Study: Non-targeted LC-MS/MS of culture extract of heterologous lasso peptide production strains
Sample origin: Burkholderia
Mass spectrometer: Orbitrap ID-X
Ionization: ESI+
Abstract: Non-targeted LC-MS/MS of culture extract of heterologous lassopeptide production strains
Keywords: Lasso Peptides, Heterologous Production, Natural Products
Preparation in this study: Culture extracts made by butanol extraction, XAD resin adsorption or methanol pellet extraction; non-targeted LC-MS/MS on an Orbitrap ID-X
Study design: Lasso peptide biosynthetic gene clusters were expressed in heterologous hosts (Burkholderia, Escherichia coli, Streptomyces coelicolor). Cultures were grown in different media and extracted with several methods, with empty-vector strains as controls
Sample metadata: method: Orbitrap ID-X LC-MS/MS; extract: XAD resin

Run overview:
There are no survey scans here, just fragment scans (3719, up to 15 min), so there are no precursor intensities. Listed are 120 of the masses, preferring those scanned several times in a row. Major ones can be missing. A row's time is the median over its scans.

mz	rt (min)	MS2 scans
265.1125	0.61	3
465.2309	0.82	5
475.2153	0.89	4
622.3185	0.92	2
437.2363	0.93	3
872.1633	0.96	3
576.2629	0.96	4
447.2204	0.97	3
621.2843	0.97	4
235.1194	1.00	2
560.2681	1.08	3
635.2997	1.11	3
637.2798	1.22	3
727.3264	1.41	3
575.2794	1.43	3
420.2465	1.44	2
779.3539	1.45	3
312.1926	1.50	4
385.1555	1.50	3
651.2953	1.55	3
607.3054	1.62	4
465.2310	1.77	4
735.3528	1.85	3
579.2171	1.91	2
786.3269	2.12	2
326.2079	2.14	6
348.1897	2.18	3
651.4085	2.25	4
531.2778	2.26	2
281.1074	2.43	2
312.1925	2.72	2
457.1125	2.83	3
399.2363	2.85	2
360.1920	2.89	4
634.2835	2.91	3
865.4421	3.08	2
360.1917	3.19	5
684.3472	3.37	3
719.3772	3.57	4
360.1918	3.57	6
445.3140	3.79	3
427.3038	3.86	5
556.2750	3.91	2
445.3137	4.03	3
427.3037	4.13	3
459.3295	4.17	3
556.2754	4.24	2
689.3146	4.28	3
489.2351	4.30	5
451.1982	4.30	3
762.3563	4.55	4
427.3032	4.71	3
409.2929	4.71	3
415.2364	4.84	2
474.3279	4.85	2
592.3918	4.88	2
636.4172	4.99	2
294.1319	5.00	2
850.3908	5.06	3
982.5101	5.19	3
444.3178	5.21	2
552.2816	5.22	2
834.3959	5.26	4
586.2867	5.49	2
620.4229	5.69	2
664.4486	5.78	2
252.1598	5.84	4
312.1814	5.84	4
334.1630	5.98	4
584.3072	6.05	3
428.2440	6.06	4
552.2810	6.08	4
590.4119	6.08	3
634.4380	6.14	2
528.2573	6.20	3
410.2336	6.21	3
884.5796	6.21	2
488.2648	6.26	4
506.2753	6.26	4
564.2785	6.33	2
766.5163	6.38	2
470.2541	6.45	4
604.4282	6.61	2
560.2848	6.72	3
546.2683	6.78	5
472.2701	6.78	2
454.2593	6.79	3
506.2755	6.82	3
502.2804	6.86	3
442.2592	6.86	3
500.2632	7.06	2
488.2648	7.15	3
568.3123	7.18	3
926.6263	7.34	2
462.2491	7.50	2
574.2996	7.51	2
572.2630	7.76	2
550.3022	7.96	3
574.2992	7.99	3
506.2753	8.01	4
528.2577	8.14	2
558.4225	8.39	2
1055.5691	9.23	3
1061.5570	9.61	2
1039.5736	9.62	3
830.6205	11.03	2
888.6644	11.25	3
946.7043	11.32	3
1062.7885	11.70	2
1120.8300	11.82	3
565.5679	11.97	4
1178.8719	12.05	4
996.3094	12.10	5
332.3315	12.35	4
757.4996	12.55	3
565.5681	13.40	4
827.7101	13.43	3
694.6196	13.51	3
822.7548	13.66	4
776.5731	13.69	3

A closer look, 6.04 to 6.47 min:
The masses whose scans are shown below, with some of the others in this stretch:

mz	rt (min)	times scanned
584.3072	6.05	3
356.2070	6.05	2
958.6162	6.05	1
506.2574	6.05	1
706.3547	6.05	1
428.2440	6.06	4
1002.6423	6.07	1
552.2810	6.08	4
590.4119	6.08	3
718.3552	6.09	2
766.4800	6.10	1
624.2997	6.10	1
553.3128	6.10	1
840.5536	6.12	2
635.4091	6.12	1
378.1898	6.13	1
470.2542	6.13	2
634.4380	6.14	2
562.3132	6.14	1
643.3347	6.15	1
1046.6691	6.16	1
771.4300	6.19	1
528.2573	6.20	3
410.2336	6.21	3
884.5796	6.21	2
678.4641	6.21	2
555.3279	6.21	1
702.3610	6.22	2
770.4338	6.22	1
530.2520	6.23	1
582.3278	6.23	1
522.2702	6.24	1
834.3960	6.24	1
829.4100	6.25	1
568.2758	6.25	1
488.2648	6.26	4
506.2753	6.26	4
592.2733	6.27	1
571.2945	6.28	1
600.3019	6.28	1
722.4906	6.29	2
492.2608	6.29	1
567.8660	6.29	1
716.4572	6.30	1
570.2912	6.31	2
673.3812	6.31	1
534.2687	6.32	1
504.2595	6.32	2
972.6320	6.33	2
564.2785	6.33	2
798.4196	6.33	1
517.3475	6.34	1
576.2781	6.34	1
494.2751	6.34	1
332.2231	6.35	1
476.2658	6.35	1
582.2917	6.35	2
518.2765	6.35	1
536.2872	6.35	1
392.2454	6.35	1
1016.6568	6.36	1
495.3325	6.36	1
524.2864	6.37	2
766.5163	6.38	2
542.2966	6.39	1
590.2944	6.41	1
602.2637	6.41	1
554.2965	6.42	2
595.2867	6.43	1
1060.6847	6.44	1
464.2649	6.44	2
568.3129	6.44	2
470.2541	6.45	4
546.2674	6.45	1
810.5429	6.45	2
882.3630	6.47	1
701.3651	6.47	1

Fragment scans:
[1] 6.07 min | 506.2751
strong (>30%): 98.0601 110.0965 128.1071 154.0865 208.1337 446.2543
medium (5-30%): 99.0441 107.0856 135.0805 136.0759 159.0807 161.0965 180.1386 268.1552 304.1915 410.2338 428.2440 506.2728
Ion C27H40NO8+, likely [M+H]+ of C27H39NO8; structure open. (p = 0.79). Class: Fatty Acyls.
Fragment ions:
- 98.0601 = C5H8NO+
- 99.0441 = C5H7O2+
- 107.0856 = C8H11+
- 110.0965 = C7H12N+
- 128.1071 = C7H14NO+
- 135.0805 = C9H11O+
- 136.0759 = C8H10NO+
- 154.0865 = C8H12NO2+
- 159.0807 = C11H11O+
- 161.0965 = C11H13O+
- 180.1386 = C11H18NO+
- 208.1337 = C12H18NO2+
- 268.1552 = C14H22NO4+
- 304.1915 = C18H26NO3+
- 410.2338 = C25H32NO4+
- 428.2440 = C25H34NO5+ loss of C2H6O3
- 446.2543 = C25H36NO6+ loss of C2H4O2
- 506.2728 = C27H40NO8+ (precursor)

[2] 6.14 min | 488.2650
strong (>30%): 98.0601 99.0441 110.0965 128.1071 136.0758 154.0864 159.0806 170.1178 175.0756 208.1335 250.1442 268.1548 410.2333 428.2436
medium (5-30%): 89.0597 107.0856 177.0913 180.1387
Appears at about the same time as scan 1, and together they fit one molecule, C27H39NO8, as [M+H]+ there and [M+H-H2O]+ here. So this ion is probably C27H38NO7+.
Fragment ions:
- 98.0601 = C5H8NO+
- 99.0441 = C5H7O2+
- 107.0856 = C8H11+
- 110.0965 = C7H12N+
- 128.1071 = C7H14NO+
- 136.0758 = C8H10NO+
- 154.0864 = C8H12NO2+
- 159.0806 = C11H11O+
- 170.1178 = C9H16NO2+
- 175.0756 = C11H11O2+
- 177.0913 = C11H13O2+
- 180.1387 = C11H18NO+
- 208.1335 = C12H18NO2+
- 250.1442 = C14H20NO3+
- 268.1548 = C14H22NO4+
- 410.2333 = C25H32NO4+ loss of C2H6O3
- 428.2436 = C25H34NO5+ loss of C2H4O2

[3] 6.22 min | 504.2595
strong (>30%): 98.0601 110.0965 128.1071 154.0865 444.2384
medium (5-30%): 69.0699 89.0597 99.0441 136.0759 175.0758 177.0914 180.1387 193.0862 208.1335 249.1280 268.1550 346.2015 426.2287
Ion C27H38NO8+, likely [M+H]+ of C27H37NO8; structure open. (p = 0.85).
Fragment ions:
- 69.0699 = C5H9+
- 98.0601 = C5H8NO+
- 99.0441 = C5H7O2+
- 110.0965 = C7H12N+
- 128.1071 = C7H14NO+
- 136.0759 = C8H10NO+
- 154.0865 = C8H12NO2+
- 175.0758 = C11H11O2+
- 177.0914 = C11H13O2+
- 180.1387 = C11H18NO+
- 193.0862 = C11H13O3+
- 208.1335 = C12H18NO2+
- 249.1280 = C18H17O+
- 268.1550 = C14H22NO4+
- 346.2015 = C20H28NO4+ loss of C7H10O4
- 426.2287 = C25H32NO5+ loss of C2H6O3
- 444.2384 = C25H34NO6+ loss of C2H4O2

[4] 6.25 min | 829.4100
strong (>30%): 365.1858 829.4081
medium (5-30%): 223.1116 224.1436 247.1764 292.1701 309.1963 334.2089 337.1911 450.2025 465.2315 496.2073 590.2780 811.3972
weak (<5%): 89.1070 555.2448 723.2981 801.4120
Mass differences fit H2O to 811.3972, CO to 801.4120. By mass alone: 89.1070 C4H13N2+. No formula scored well. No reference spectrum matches.

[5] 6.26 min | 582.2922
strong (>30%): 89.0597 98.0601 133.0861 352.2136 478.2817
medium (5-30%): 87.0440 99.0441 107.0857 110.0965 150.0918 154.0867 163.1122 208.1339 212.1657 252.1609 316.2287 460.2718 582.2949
Best ion formula, uncertain: C29H44NO11+. (p = 0.73).
Fragment ions:
- 87.0440 = C4H7O2+
- 89.0597 = C4H9O2+
- 98.0601 = C5H8NO+
- 99.0441 = C5H7O2+
- 107.0857 = C8H11+
- 110.0965 = C7H12N+
- 150.0918 = C9H12NO+
- 154.0867 = C8H12NO2+
- 163.1122 = C11H15O+
- 208.1339 = C12H18NO2+
- 316.2287 = C20H30NO2+
- 352.2136 = C19H30NO5+
- 478.2817 = C26H40NO7+ loss of C3H4O4
- 582.2949 = C29H44NO11+ (precursor)

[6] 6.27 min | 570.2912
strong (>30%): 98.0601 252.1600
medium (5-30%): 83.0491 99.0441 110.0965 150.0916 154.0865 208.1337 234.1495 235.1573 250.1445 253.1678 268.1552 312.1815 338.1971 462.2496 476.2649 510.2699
Ion C28H44NO11+, likely [M+H]+ of C28H43NO11; structure open. (p = 0.80).
Fragment ions:
- 83.0491 = C5H7O+
- 98.0601 = C5H8NO+
- 99.0441 = C5H7O2+
- 110.0965 = C7H12N+
- 150.0916 = C9H12NO+
- 154.0865 = C8H12NO2+
- 208.1337 = C12H18NO2+
- 234.1495 = C14H20NO2+
- 250.1445 = C14H20NO3+
- 252.1600 = C14H22NO3+
- 253.1678 = C14H23NO3+•
- 268.1552 = C14H22NO4+
- 312.1815 = C16H26NO5+
- 338.1971 = C18H28NO5+
- 462.2496 = C25H36NO7+ loss of C3H8O4
- 476.2649 = C26H38NO7+ loss of C2H6O4
- 510.2699 = C26H40NO9+ loss of C2H4O2

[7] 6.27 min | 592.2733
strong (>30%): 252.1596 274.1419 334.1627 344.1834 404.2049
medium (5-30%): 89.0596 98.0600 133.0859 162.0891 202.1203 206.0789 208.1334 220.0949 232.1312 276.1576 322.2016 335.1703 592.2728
Elutes with scan 6, and the two masses fit one molecule, C28H43NO11, as [M+H]+ there and [M+Na]+ here. The ion is then C28H43NNaO11+.
Fragment ions:
- 89.0596 = C4H9O2+
- 98.0600 = C5H8NO+
- 162.0891 = C8H13NNaO+
- 202.1203 = C11H17NNaO+
- 206.0789 = C9H13NNaO3+
- 208.1334 = C12H18NO2+
- 220.0949 = C10H15NNaO3+
- 232.1312 = C12H19NNaO2+
- 252.1596 = C14H22NO3+
- 274.1419 = C14H21NNaO3+
- 276.1576 = C14H23NNaO3+
- 322.2016 = C18H28NO4+
- 334.1627 = C16H25NNaO5+
- 335.1703 = C15H27O8+
- 344.1834 = C18H27NNaO4+
- 404.2049 = C20H31NNaO6+ loss of C8H12O5
- 592.2728 = C28H43NNaO11+ (precursor)

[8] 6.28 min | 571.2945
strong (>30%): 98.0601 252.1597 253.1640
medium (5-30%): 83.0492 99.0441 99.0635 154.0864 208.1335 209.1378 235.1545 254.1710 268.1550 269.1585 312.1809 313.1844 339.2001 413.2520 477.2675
Best ion formula, uncertain: C28H44NO11+. The selected precursor is its M+1 isotope peak. (p = 0.78)

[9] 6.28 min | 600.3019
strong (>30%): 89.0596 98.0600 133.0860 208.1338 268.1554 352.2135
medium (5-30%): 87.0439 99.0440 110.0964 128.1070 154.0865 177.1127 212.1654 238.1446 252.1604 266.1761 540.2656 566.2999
Best ion formula, uncertain: C29H46NO12+. (p = 0.78).
Fragment ions:
- 87.0439 = C4H7O2+
- 89.0596 = C4H9O2+
- 98.0600 = C5H8NO+
- 99.0440 = C5H7O2+
- 110.0964 = C7H12N+
- 128.1070 = C7H14NO+
- 154.0865 = C8H12NO2+
- 177.1127 = C8H17O4+
- 208.1338 = C12H18NO2+
- 212.1654 = C12H22NO2+
- 238.1446 = C13H20NO3+
- 252.1604 = C14H22NO3+
- 266.1761 = C15H24NO3+
- 268.1554 = C14H22NO4+
- 352.2135 = C19H30NO5+

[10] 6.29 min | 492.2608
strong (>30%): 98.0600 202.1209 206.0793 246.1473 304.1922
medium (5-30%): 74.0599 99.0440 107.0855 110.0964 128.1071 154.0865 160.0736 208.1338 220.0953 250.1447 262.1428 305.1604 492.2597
Best ion formula, uncertain: C26H38NO8+. Possibly formed in the source. (p = 0.50).
Fragment ions:
- 74.0599 = C3H8NO+
- 98.0600 = C5H8NO+
- 99.0440 = C5H7O2+
- 107.0855 = C8H11+
- 110.0964 = C7H12N+
- 128.1071 = C7H14NO+
- 154.0865 = C8H12NO2+
- 208.1338 = C12H18NO2+
- 250.1447 = C14H20NO3+
- 304.1922 = C18H26NO3+ loss of C8H12O5
- 305.1604 = C14H25O7+ loss of C12H13NO
- 492.2597 = C26H38NO8+ (precursor)

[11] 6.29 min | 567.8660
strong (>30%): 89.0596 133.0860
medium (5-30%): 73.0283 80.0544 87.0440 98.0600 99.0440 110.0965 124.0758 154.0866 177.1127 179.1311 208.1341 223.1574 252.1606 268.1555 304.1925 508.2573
By mass alone: 154.0866 C8H12NO2+, 124.0758 C7H10NO+, 110.0965 C7H12N+, 99.0440 C5H7O2+, 98.0600 C5H8NO+, 89.0596 C4H9O2+, 87.0440 C4H7O2+, 73.0283 C3H5O2+. Possible markers: 89.0596 (polyethylene glycol unit). No formula scored well. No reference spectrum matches.

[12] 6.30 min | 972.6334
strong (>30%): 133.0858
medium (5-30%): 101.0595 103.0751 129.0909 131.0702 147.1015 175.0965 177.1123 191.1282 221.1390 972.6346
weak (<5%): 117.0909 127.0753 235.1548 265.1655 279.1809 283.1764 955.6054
By mass alone: 147.1015 C7H15O3+, 131.0702 C6H11O3+, 129.0909 C7H13O2+, 101.0595 C5H9O2+. No formula scored well. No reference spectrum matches.

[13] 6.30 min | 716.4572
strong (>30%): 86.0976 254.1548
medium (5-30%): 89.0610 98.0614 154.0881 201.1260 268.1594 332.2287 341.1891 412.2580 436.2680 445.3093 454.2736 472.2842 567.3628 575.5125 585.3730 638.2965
No formula scored well. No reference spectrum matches.

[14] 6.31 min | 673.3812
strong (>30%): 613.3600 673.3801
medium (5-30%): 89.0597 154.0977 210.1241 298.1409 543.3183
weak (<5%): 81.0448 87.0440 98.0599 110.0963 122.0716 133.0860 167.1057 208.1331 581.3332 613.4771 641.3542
Best ion formula, uncertain: C35H53N4O9+. (p = 0.57).
Fragment ions:
- 87.0440 = C4H7O2+
- 98.0599 = C5H8NO+
- 122.0716 = C6H8N3+
- 154.0977 = C7H12N3O+
- 208.1331 = C12H18NO2+
- 210.1241 = C10H16N3O2+
- 298.1409 = C13H20N3O5+
- 543.3183 = C29H43N4O6+ loss of C6H10O3
- 581.3332 = C32H45N4O6+ loss of C3H8O3
- 613.3600 = C33H49N4O7+ loss of C2H4O2
- 673.3801 = C35H53N4O9+ (precursor)

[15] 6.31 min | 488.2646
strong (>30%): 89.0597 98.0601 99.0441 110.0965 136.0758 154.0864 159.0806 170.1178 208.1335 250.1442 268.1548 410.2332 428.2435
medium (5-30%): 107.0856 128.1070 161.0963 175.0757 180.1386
This mass peaks at the same time as that of scan 1, and together they fit one molecule, C27H39NO8, as [M+H]+ there and [M+H-H2O]+ here. The ion is then C27H38NO7+.
Fragment ions:
- 98.0601 = C5H8NO+
- 99.0441 = C5H7O2+
- 107.0856 = C8H11+
- 110.0965 = C7H12N+
- 128.1070 = C7H14NO+
- 136.0758 = C8H10NO+
- 154.0864 = C8H12NO2+
- 159.0806 = C11H11O+
- 161.0963 = C11H13O+
- 170.1178 = C9H16NO2+
- 175.0757 = C11H11O2+
- 180.1386 = C11H18NO+
- 208.1335 = C12H18NO2+
- 250.1442 = C14H20NO3+
- 268.1548 = C14H22NO4+
- 410.2332 = C25H32NO4+ loss of C2H6O3
- 428.2435 = C25H34NO5+ loss of C2H4O2

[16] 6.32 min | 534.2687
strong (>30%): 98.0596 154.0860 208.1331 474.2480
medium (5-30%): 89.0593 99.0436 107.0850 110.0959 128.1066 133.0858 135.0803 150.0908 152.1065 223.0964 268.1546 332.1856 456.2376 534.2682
Best ion formula, uncertain: C28H40NO9+. Another ion of the same compound would help confirm this. (p = 0.84).
Fragment ions:
- 89.0593 = C4H9O2+
- 98.0596 = C5H8NO+
- 99.0436 = C5H7O2+
- 107.0850 = C8H11+
- 110.0959 = C7H12N+
- 128.1066 = C7H14NO+
- 135.0803 = C9H11O+
- 150.0908 = C9H12NO+
- 152.1065 = C9H14NO+
- 154.0860 = C8H12NO2+
- 208.1331 = C12H18NO2+
- 223.0964 = C12H15O4+
- 268.1546 = C14H22NO4+
- 332.1856 = C19H26NO4+
- 456.2376 = C26H34NO6+ loss of C2H6O3
- 474.2480 = C26H36NO7+ loss of C2H4O2
- 534.2682 = C28H40NO9+ (precursor)

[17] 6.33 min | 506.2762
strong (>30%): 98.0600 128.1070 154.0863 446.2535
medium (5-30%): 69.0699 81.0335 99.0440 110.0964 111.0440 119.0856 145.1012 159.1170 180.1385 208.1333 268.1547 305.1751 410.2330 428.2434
Ion C27H40NO8+, likely [M+H]+ of C27H39NO8; structure open. (p = 0.83).
Fragment ions:
- 69.0699 = C5H9+
- 81.0335 = C5H5O+
- 98.0600 = C5H8NO+
- 99.0440 = C5H7O2+
- 110.0964 = C7H12N+
- 111.0440 = C6H7O2+
- 119.0856 = C9H11+
- 128.1070 = C7H14NO+
- 145.1012 = C11H13+
- 154.0863 = C8H12NO2+
- 159.1170 = C12H15+
- 180.1385 = C11H18NO+
- 208.1333 = C12H18NO2+
- 268.1547 = C14H22NO4+
- 305.1751 = C18H25O4+
- 410.2330 = C25H32NO4+
- 428.2434 = C25H34NO5+ loss of C2H6O3
- 446.2535 = C25H36NO6+ loss of C2H4O2

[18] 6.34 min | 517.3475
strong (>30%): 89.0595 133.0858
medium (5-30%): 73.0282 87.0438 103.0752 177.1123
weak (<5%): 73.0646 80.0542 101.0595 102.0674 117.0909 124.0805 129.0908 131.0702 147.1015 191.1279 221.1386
By mass alone: 103.0752 C5H11O2+, 89.0595 C4H9O2+, 87.0438 C4H7O2+, 73.0282 C3H5O2+. Possible markers: 89.0595 (polyethylene glycol unit). No formula scored well. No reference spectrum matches.

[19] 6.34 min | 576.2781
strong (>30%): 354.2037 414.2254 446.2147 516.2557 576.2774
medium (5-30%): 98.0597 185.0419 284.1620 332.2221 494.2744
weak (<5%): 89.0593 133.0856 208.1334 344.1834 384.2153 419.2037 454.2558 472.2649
Best ion formula, uncertain: C28H43NNaO10+. Another ion of the same compound would help confirm this. (p = 0.60).
Fragment ions:
- 98.0597 = C5H8NO+
- 185.0419 = C6H10NaO5+
- 284.1620 = C16H23NNaO2+
- 332.2221 = C20H30NO3+
- 344.1834 = C18H27NNaO4+
- 354.2037 = C20H29NNaO3+
- 414.2254 = C22H33NNaO5+ loss of C6H10O5
- 419.2037 = C21H32NaO7+ loss of C7H11NO3
- 446.2147 = C22H33NNaO7+ loss of C6H10O3
- 516.2557 = C26H39NNaO8+ loss of C2H4O2
- 576.2774 = C28H43NNaO10+ (precursor)

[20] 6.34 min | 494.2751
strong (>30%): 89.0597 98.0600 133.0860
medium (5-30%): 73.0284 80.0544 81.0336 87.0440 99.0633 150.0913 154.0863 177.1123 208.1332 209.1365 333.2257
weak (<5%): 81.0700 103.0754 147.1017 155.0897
Best ion formula, uncertain: C26H40NO8+. A better scan would help confirm this. (p = 0.90).
Fragment ions:
- 73.0284 = C3H5O2+
- 81.0336 = C5H5O+
- 81.0700 = C6H9+
- 87.0440 = C4H7O2+
- 89.0597 = C4H9O2+
- 98.0600 = C5H8NO+
- 103.0754 = C5H11O2+
- 147.1017 = C7H15O3+
- 150.0913 = C9H12NO+
- 154.0863 = C8H12NO2+
- 177.1123 = C8H17O4+
- 208.1332 = C12H18NO2+

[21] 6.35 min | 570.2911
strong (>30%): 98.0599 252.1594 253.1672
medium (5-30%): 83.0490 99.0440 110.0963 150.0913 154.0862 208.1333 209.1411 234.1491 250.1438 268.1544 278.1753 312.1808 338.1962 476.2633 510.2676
Ion C28H44NO11+, likely [M+H]+ of C28H43NO11; structure open. (p = 0.80).
Fragment ions:
- 83.0490 = C5H7O+
- 98.0599 = C5H8NO+
- 99.0440 = C5H7O2+
- 110.0963 = C7H12N+
- 150.0913 = C9H12NO+
- 154.0862 = C8H12NO2+
- 208.1333 = C12H18NO2+
- 234.1491 = C14H20NO2+
- 250.1438 = C14H20NO3+
- 252.1594 = C14H22NO3+
- 253.1672 = C14H23NO3+•
- 268.1544 = C14H22NO4+
- 278.1753 = C16H24NO3+
- 312.1808 = C16H26NO5+
- 338.1962 = C18H28NO5+
- 476.2633 = C26H38NO7+ loss of C2H6O4

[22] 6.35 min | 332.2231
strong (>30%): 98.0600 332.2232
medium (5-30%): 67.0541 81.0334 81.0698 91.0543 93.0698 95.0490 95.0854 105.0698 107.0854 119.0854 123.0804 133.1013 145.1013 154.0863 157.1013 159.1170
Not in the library, but it fragments like Androisoxazole (CC12Cc3conc3CC1CCC1C2CCC2(C)C1CCC2(C)O) offset by +1.9793 = +O -CH2. So [M+H]+ of C20H29NO3. The formula is firmer than the structure.
Fragment ions:
- 67.0541 = C5H7+
- 81.0334 = C5H5O+
- 81.0698 = C6H9+
- 91.0543 = C7H7+
- 93.0698 = C7H9+
- 95.0490 = C6H7O+
- 95.0854 = C7H11+
- 98.0600 = C5H8NO+
- 105.0698 = C8H9+
- 107.0854 = C8H11+
- 119.0854 = C9H11+
- 123.0804 = C8H11O+
- 145.1013 = C11H13+ loss of C9H17NO3
- 157.1013 = C12H13+ loss of C8H17NO3
- 159.1170 = C12H15+ loss of C8H15NO3
- 332.2232 = C20H30NO3+ (precursor)

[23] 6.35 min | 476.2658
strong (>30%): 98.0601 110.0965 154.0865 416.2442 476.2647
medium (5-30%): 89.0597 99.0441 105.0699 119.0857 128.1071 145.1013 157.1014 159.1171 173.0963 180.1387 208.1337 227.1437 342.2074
Ion formula C26H38NO7+; adduct and structure open. Possibly formed in the source. (p = 1.00).
Fragment ions:
- 98.0601 = C5H8NO+
- 99.0441 = C5H7O2+
- 105.0699 = C8H9+
- 110.0965 = C7H12N+
- 119.0857 = C9H11+
- 128.1071 = C7H14NO+
- 145.1013 = C11H13+
- 154.0865 = C8H12NO2+
- 157.1014 = C12H13+
- 159.1171 = C12H15+
- 173.0963 = C12H13O+
- 180.1387 = C11H18NO+
- 208.1337 = C12H18NO2+
- 227.1437 = C16H19O+
- 342.2074 = C21H28NO3+ loss of C5H10O4
- 416.2442 = C24H34NO5+ loss of C2H4O2
- 476.2647 = C26H38NO7+ (precursor)

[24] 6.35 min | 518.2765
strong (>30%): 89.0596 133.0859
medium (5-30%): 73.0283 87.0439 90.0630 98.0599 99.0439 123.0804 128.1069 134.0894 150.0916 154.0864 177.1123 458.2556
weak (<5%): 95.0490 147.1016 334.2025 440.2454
Ion C28H40NO8+, likely [M+H]+ of C28H39NO8; structure open. (p = 0.79).
Fragment ions:
- 73.0283 = C3H5O2+
- 87.0439 = C4H7O2+
- 95.0490 = C6H7O+
- 98.0599 = C5H8NO+
- 99.0439 = C5H7O2+
- 123.0804 = C8H11O+
- 128.1069 = C7H14NO+
- 147.1016 = C7H15O3+
- 150.0916 = C9H12NO+
- 154.0864 = C8H12NO2+
- 334.2025 = C19H28NO4+ loss of C9H12O4
- 440.2454 = C26H34NO5+ loss of C2H6O3
- 458.2556 = C26H36NO6+ loss of C2H4O2

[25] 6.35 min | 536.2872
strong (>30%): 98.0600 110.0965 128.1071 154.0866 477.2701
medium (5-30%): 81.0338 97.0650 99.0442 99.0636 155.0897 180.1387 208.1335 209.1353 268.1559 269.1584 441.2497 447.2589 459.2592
Tentatively Thailanstatin A, CC(=O)OC(C)C=CC(=O)NC1CC(C)C(CC=C(C)C=CC2OC(CC(=O)O)CC3(CO3)C2O)OC1C or a related isomer (C28H41NO9, [M+H]+). (p = 0.51).
Chance of each structure for C28H41NO9 [M+H]+:
- Thailanstatin A, CC(=O)OC(C)C=CC(=O)NC1CC(C)C(CC=C(C)C=CC2OC(CC(=O)O)CC3(CO3)C2O)OC1C: 0.13
- other: 0.87
Fragment ions:
- 81.0338 = C5H5O+
- 97.0650 = C6H9O+
- 98.0600 = C5H8NO+
- 99.0442 = C5H7O2+
- 110.0965 = C7H12N+
- 128.1071 = C7H14NO+
- 154.0866 = C8H12NO2+
- 180.1387 = C11H18NO+
- 208.1335 = C12H18NO2+
- 441.2497 = C23H37O8+ loss of C5H5NO
- 447.2589 = C22H39O9+ loss of C6H3N
- 459.2592 = C23H39O9+ loss of C5H3N

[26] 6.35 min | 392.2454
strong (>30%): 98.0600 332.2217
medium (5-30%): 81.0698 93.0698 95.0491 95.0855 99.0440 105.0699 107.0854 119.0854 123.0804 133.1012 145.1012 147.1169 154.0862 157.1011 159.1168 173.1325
Ion C22H34NO5+, likely [M+H]+ of C22H33NO5; structure open. (p = 0.81).
Fragment ions:
- 81.0698 = C6H9+
- 93.0698 = C7H9+
- 95.0491 = C6H7O+
- 95.0855 = C7H11+
- 98.0600 = C5H8NO+
- 99.0440 = C5H7O2+
- 105.0699 = C8H9+
- 107.0854 = C8H11+
- 119.0854 = C9H11+
- 123.0804 = C8H11O+
- 145.1012 = C11H13+
- 147.1169 = C11H15+
- 154.0862 = C8H12NO2+
- 157.1011 = C12H13+
- 159.1168 = C12H15+
- 173.1325 = C13H17+
- 332.2217 = C20H30NO3+ loss of C2H4O2

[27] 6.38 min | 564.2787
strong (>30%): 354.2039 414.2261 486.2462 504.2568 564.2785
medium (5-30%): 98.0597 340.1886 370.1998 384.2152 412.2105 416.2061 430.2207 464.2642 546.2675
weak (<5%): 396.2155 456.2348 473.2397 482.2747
Tentatively CC(=O)OC(C)C=CC(=O)NC1CC(C)C(CC=C(C)C=CC2OC(C)(O)C(O)C(O)(CO)C2O)OC1C or a related isomer (C27H43NO10, [M+Na]+). (p = 0.51).
Chance of each structure for C27H43NO10 [M+Na]+:
- CC(=O)OC(C)C=CC(=O)NC1CC(C)C(CC=C(C)C=CC2OC(C)(O)C(O)C(O)(CO)C2O)OC1C: 0.37
- other: 0.63
Fragment ions:
- 98.0597 = C5H8NO+
- 340.1886 = C19H27NNaO3+
- 354.2039 = C20H29NNaO3+
- 370.1998 = C20H29NNaO4+ loss of C7H14O6
- 384.2152 = C21H31NNaO4+ loss of C6H12O6
- 416.2061 = C21H31NNaO6+ loss of C6H12O4
- 430.2207 = C22H33NNaO6+ loss of C5H10O4
- 456.2348 = C24H35NNaO6+ loss of C3H8O4
- 473.2397 = C23H37O10+ loss of C4H6NNa
- 486.2462 = C25H37NNaO7+ loss of C2H6O3
- 504.2568 = C25H39NNaO8+ loss of C2H4O2
- 546.2675 = C27H41NNaO9+ loss of H2O
- 564.2785 = C27H43NNaO10+ (precursor)

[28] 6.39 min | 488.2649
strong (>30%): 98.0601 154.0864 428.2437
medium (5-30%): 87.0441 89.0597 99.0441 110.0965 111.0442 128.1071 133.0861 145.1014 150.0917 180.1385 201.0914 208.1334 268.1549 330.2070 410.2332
This mass peaks at the same time as that of scan 1, and the two masses fit one molecule, C27H39NO8, as [M+H]+ there and [M+H-H2O]+ here. That would make the ion C27H38NO7+.
Fragment ions:
- 87.0441 = C4H7O2+
- 98.0601 = C5H8NO+
- 99.0441 = C5H7O2+
- 110.0965 = C7H12N+
- 111.0442 = C6H7O2+
- 128.1071 = C7H14NO+
- 145.1014 = C11H13+
- 154.0864 = C8H12NO2+
- 180.1385 = C11H18NO+
- 201.0914 = C13H13O2+
- 208.1334 = C12H18NO2+
- 268.1549 = C14H22NO4+
- 330.2070 = C20H28NO3+ loss of C7H10O4
- 410.2332 = C25H32NO4+ loss of C2H6O3
- 428.2437 = C25H34NO5+ loss of C2H4O2

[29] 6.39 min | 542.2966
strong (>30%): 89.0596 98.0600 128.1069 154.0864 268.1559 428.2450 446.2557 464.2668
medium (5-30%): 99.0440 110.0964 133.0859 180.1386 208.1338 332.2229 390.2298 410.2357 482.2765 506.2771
Appears at about the same time as scan 27, and together they fit one molecule, C27H43NO10, as [M+Na]+ there and [M+H]+ here. Tentatively CC(=O)OC(C)C=CC(=O)NC1CC(C)C(CC=C(C)C=CC2OC(C)(O)C(O)C(O)(CO)C2O)OC1C or a related isomer (C27H43NO10, [M+H]+). (p = 0.51).
Chance of each structure for C27H43NO10 [M+H]+:
- CC(=O)OC(C)C=CC(=O)NC1CC(C)C(CC=C(C)C=CC2OC(C)(O)C(O)C(O)(CO)C2O)OC1C: 0.19
- other: 0.81
Fragment ions:
- 89.0596 = C4H9O2+
- 98.0600 = C5H8NO+
- 99.0440 = C5H7O2+
- 110.0964 = C7H12N+
- 128.1069 = C7H14NO+
- 154.0864 = C8H12NO2+
- 180.1386 = C11H18NO+
- 208.1338 = C12H18NO2+
- 332.2229 = C20H30NO3+
- 428.2450 = C25H34NO5+
- 446.2557 = C25H36NO6+
- 482.2765 = C25H40NO8+ loss of C2H4O2
- 506.2771 = C27H40NO8+ loss of 2 H2O

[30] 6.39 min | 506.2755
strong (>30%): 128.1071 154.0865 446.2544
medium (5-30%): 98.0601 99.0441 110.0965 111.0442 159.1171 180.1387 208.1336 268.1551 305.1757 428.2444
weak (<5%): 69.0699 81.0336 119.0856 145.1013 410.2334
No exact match. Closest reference: a known compound, CC(=O)OC(C)C=CC(=O)NC1CC(C)C(CC=C(C)C=CC2OC(C)(O)CC3(CO3)C2O)OC1C ([M+H-2H2O]+ 472.2694), shifted by +34.0055 (+H2O2). Ion formula C27H40NO8+. The link is tentative.
Fragment ions:
- 69.0699 = C5H9+
- 81.0336 = C5H5O+
- 98.0601 = C5H8NO+
- 99.0441 = C5H7O2+
- 110.0965 = C7H12N+
- 119.0856 = C9H11+
- 128.1071 = C7H14NO+
- 145.1013 = C11H13+
- 154.0865 = C8H12NO2+
- 180.1387 = C11H18NO+
- 208.1336 = C12H18NO2+
- 268.1551 = C14H22NO4+
- 428.2444 = C25H34NO5+ loss of C2H6O3
- 446.2544 = C25H36NO6+ loss of C2H4O2

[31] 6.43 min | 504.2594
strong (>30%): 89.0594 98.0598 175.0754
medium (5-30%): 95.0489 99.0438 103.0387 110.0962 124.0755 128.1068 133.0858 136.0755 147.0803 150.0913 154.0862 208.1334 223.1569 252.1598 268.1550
Ion formula C27H38NO8+; adduct and structure open. (p = 0.94).
Fragment ions:
- 95.0489 = C6H7O+
- 98.0598 = C5H8NO+
- 99.0438 = C5H7O2+
- 103.0387 = C4H7O3+
- 110.0962 = C7H12N+
- 124.0755 = C7H10NO+
- 128.1068 = C7H14NO+
- 136.0755 = C8H10NO+
- 147.0803 = C10H11O+
- 150.0913 = C9H12NO+
- 154.0862 = C8H12NO2+
- 175.0754 = C11H11O2+
- 208.1334 = C12H18NO2+
- 223.1569 = C13H21NO2+•
- 252.1598 = C14H22NO3+
- 268.1550 = C14H22NO4+

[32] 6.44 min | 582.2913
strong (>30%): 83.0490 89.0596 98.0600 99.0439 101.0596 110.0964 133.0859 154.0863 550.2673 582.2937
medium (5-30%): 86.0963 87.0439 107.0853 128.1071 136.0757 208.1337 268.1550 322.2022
Best ion formula, uncertain: C29H44NO11+. (p = 0.57).
Fragment ions:
- 83.0490 = C5H7O+
- 86.0963 = C5H12N+
- 87.0439 = C4H7O2+
- 89.0596 = C4H9O2+
- 98.0600 = C5H8NO+
- 99.0439 = C5H7O2+
- 101.0596 = C5H9O2+
- 107.0853 = C8H11+
- 110.0964 = C7H12N+
- 128.1071 = C7H14NO+
- 136.0757 = C8H10NO+
- 154.0863 = C8H12NO2+
- 208.1337 = C12H18NO2+
- 268.1550 = C14H22NO4+
- 322.2022 = C18H28NO4+
- 550.2673 = C28H40NO10+ loss of CH4O
- 582.2937 = C29H44NO11+ (precursor)

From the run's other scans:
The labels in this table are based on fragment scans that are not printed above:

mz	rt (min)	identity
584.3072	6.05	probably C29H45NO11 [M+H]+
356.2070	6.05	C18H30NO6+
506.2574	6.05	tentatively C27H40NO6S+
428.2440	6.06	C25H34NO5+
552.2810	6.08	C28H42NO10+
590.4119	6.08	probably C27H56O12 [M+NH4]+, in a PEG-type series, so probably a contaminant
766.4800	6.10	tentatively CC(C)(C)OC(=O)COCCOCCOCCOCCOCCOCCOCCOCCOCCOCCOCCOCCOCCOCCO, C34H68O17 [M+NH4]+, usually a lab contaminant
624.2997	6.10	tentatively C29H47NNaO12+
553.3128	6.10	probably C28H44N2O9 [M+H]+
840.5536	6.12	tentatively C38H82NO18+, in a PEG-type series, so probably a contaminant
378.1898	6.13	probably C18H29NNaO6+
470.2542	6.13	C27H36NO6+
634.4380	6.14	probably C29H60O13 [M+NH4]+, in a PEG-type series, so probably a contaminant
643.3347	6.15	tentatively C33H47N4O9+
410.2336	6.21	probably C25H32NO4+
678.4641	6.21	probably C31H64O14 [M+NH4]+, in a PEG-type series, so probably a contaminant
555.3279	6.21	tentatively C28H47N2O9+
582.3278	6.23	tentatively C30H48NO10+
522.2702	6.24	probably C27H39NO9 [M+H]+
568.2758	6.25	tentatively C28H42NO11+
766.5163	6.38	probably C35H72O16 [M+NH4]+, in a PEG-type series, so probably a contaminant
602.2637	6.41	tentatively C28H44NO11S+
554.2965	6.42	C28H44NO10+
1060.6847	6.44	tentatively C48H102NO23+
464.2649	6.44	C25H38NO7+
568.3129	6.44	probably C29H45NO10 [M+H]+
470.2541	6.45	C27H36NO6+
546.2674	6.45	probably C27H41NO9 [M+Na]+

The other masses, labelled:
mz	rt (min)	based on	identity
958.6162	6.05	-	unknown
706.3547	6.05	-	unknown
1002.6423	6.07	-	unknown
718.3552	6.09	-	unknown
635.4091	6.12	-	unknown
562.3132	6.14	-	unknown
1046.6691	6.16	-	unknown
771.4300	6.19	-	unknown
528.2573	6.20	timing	probably [M+Na]+ of the molecule that gives 506.2753 (C27H39NO8)
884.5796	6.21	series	probably an ethoxylated polymer, one of a series with steps of C2H4O
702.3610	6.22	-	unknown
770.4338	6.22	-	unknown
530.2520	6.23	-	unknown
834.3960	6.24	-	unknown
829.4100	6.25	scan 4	unknown
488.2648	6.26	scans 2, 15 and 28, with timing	probably [M+H-H2O]+ of the molecule that gives 506.2753 (C27H39NO8)
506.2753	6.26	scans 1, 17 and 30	probably C27H39NO8 [M+H]+
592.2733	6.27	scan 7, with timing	probably [M+Na]+ of the molecule that gives 570.2912 (C28H43NO11)
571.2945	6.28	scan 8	perhaps an isotope peak of C28H44NO11+
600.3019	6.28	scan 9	tentatively C29H46NO12+
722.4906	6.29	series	probably an ethoxylated polymer, one of a series with steps of C2H4O
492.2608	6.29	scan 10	tentatively C26H38NO8+
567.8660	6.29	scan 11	unknown
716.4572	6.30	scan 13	unknown
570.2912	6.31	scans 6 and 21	probably C28H43NO11 [M+H]+
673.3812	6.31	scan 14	tentatively C35H53N4O9+
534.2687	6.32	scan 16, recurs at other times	tentatively C28H40NO9+ (perhaps background, or a peak's tail)
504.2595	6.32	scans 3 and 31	probably C27H37NO8 [M+H]+
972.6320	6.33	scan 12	unknown
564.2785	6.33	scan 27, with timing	probably [M+Na]+ of the molecule that gives 542.2966 (C27H43NO10)
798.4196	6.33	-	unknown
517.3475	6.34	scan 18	unknown
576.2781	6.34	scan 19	tentatively C28H43NNaO10+
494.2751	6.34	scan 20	tentatively C26H40NO8+
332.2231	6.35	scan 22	probably C20H29NO3 [M+H]+
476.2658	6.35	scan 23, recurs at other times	C26H38NO7+ (perhaps background, or a peak's tail)
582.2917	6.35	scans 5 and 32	tentatively C29H44NO11+
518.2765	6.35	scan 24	probably C28H39NO8 [M+H]+
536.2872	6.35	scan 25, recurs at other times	tentatively Thailanstatin A or an isomer, C28H41NO9 [M+H]+ (perhaps background, or a peak's tail)
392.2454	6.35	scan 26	probably C22H33NO5 [M+H]+
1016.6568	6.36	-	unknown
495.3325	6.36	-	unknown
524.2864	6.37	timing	probably [M+H-H2O]+ of the molecule that gives 542.2966 (C27H43NO10)
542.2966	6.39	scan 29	tentatively CC(=O)OC(C)C=CC(=O)NC1CC(C)C(CC=C(C)C=CC2OC(C)(O)C(O)C(O)(CO)C2O)OC1C or an isomer, C27H43NO10 [M+H]+
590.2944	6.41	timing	probably [M+Na]+ of the molecule that gives 568.3129 (C29H45NO10)
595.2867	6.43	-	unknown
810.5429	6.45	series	probably an ethoxylated polymer, one of a series with steps of C2H4O
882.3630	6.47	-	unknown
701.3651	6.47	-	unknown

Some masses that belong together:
- At 6.26 min, 3 masses probably come from one molecule, C27H39NO8: 506.2753 [M+H]+, 528.2573 [M+Na]+ and 488.2648 [M+H-H2O]+.
- At 6.31 min, 2 masses probably come from one molecule, C28H43NO11: 570.2912 [M+H]+ and 592.2733 [M+Na]+.
- At 6.39 min, 3 masses probably come from one molecule, tentatively CC(=O)OC(C)C=CC(=O)NC1CC(C)C(CC=C(C)C=CC2OC(C)(O)C(O)C(O)(CO)C2O)OC1C or an isomer (C27H43NO10): 542.2966 [M+H]+, 564.2785 [M+Na]+ and 524.2864 [M+H-H2O]+.
- At 6.44 min, 2 masses probably come from one molecule, C29H45NO10: 568.3129 [M+H]+ and 590.2944 [M+Na]+.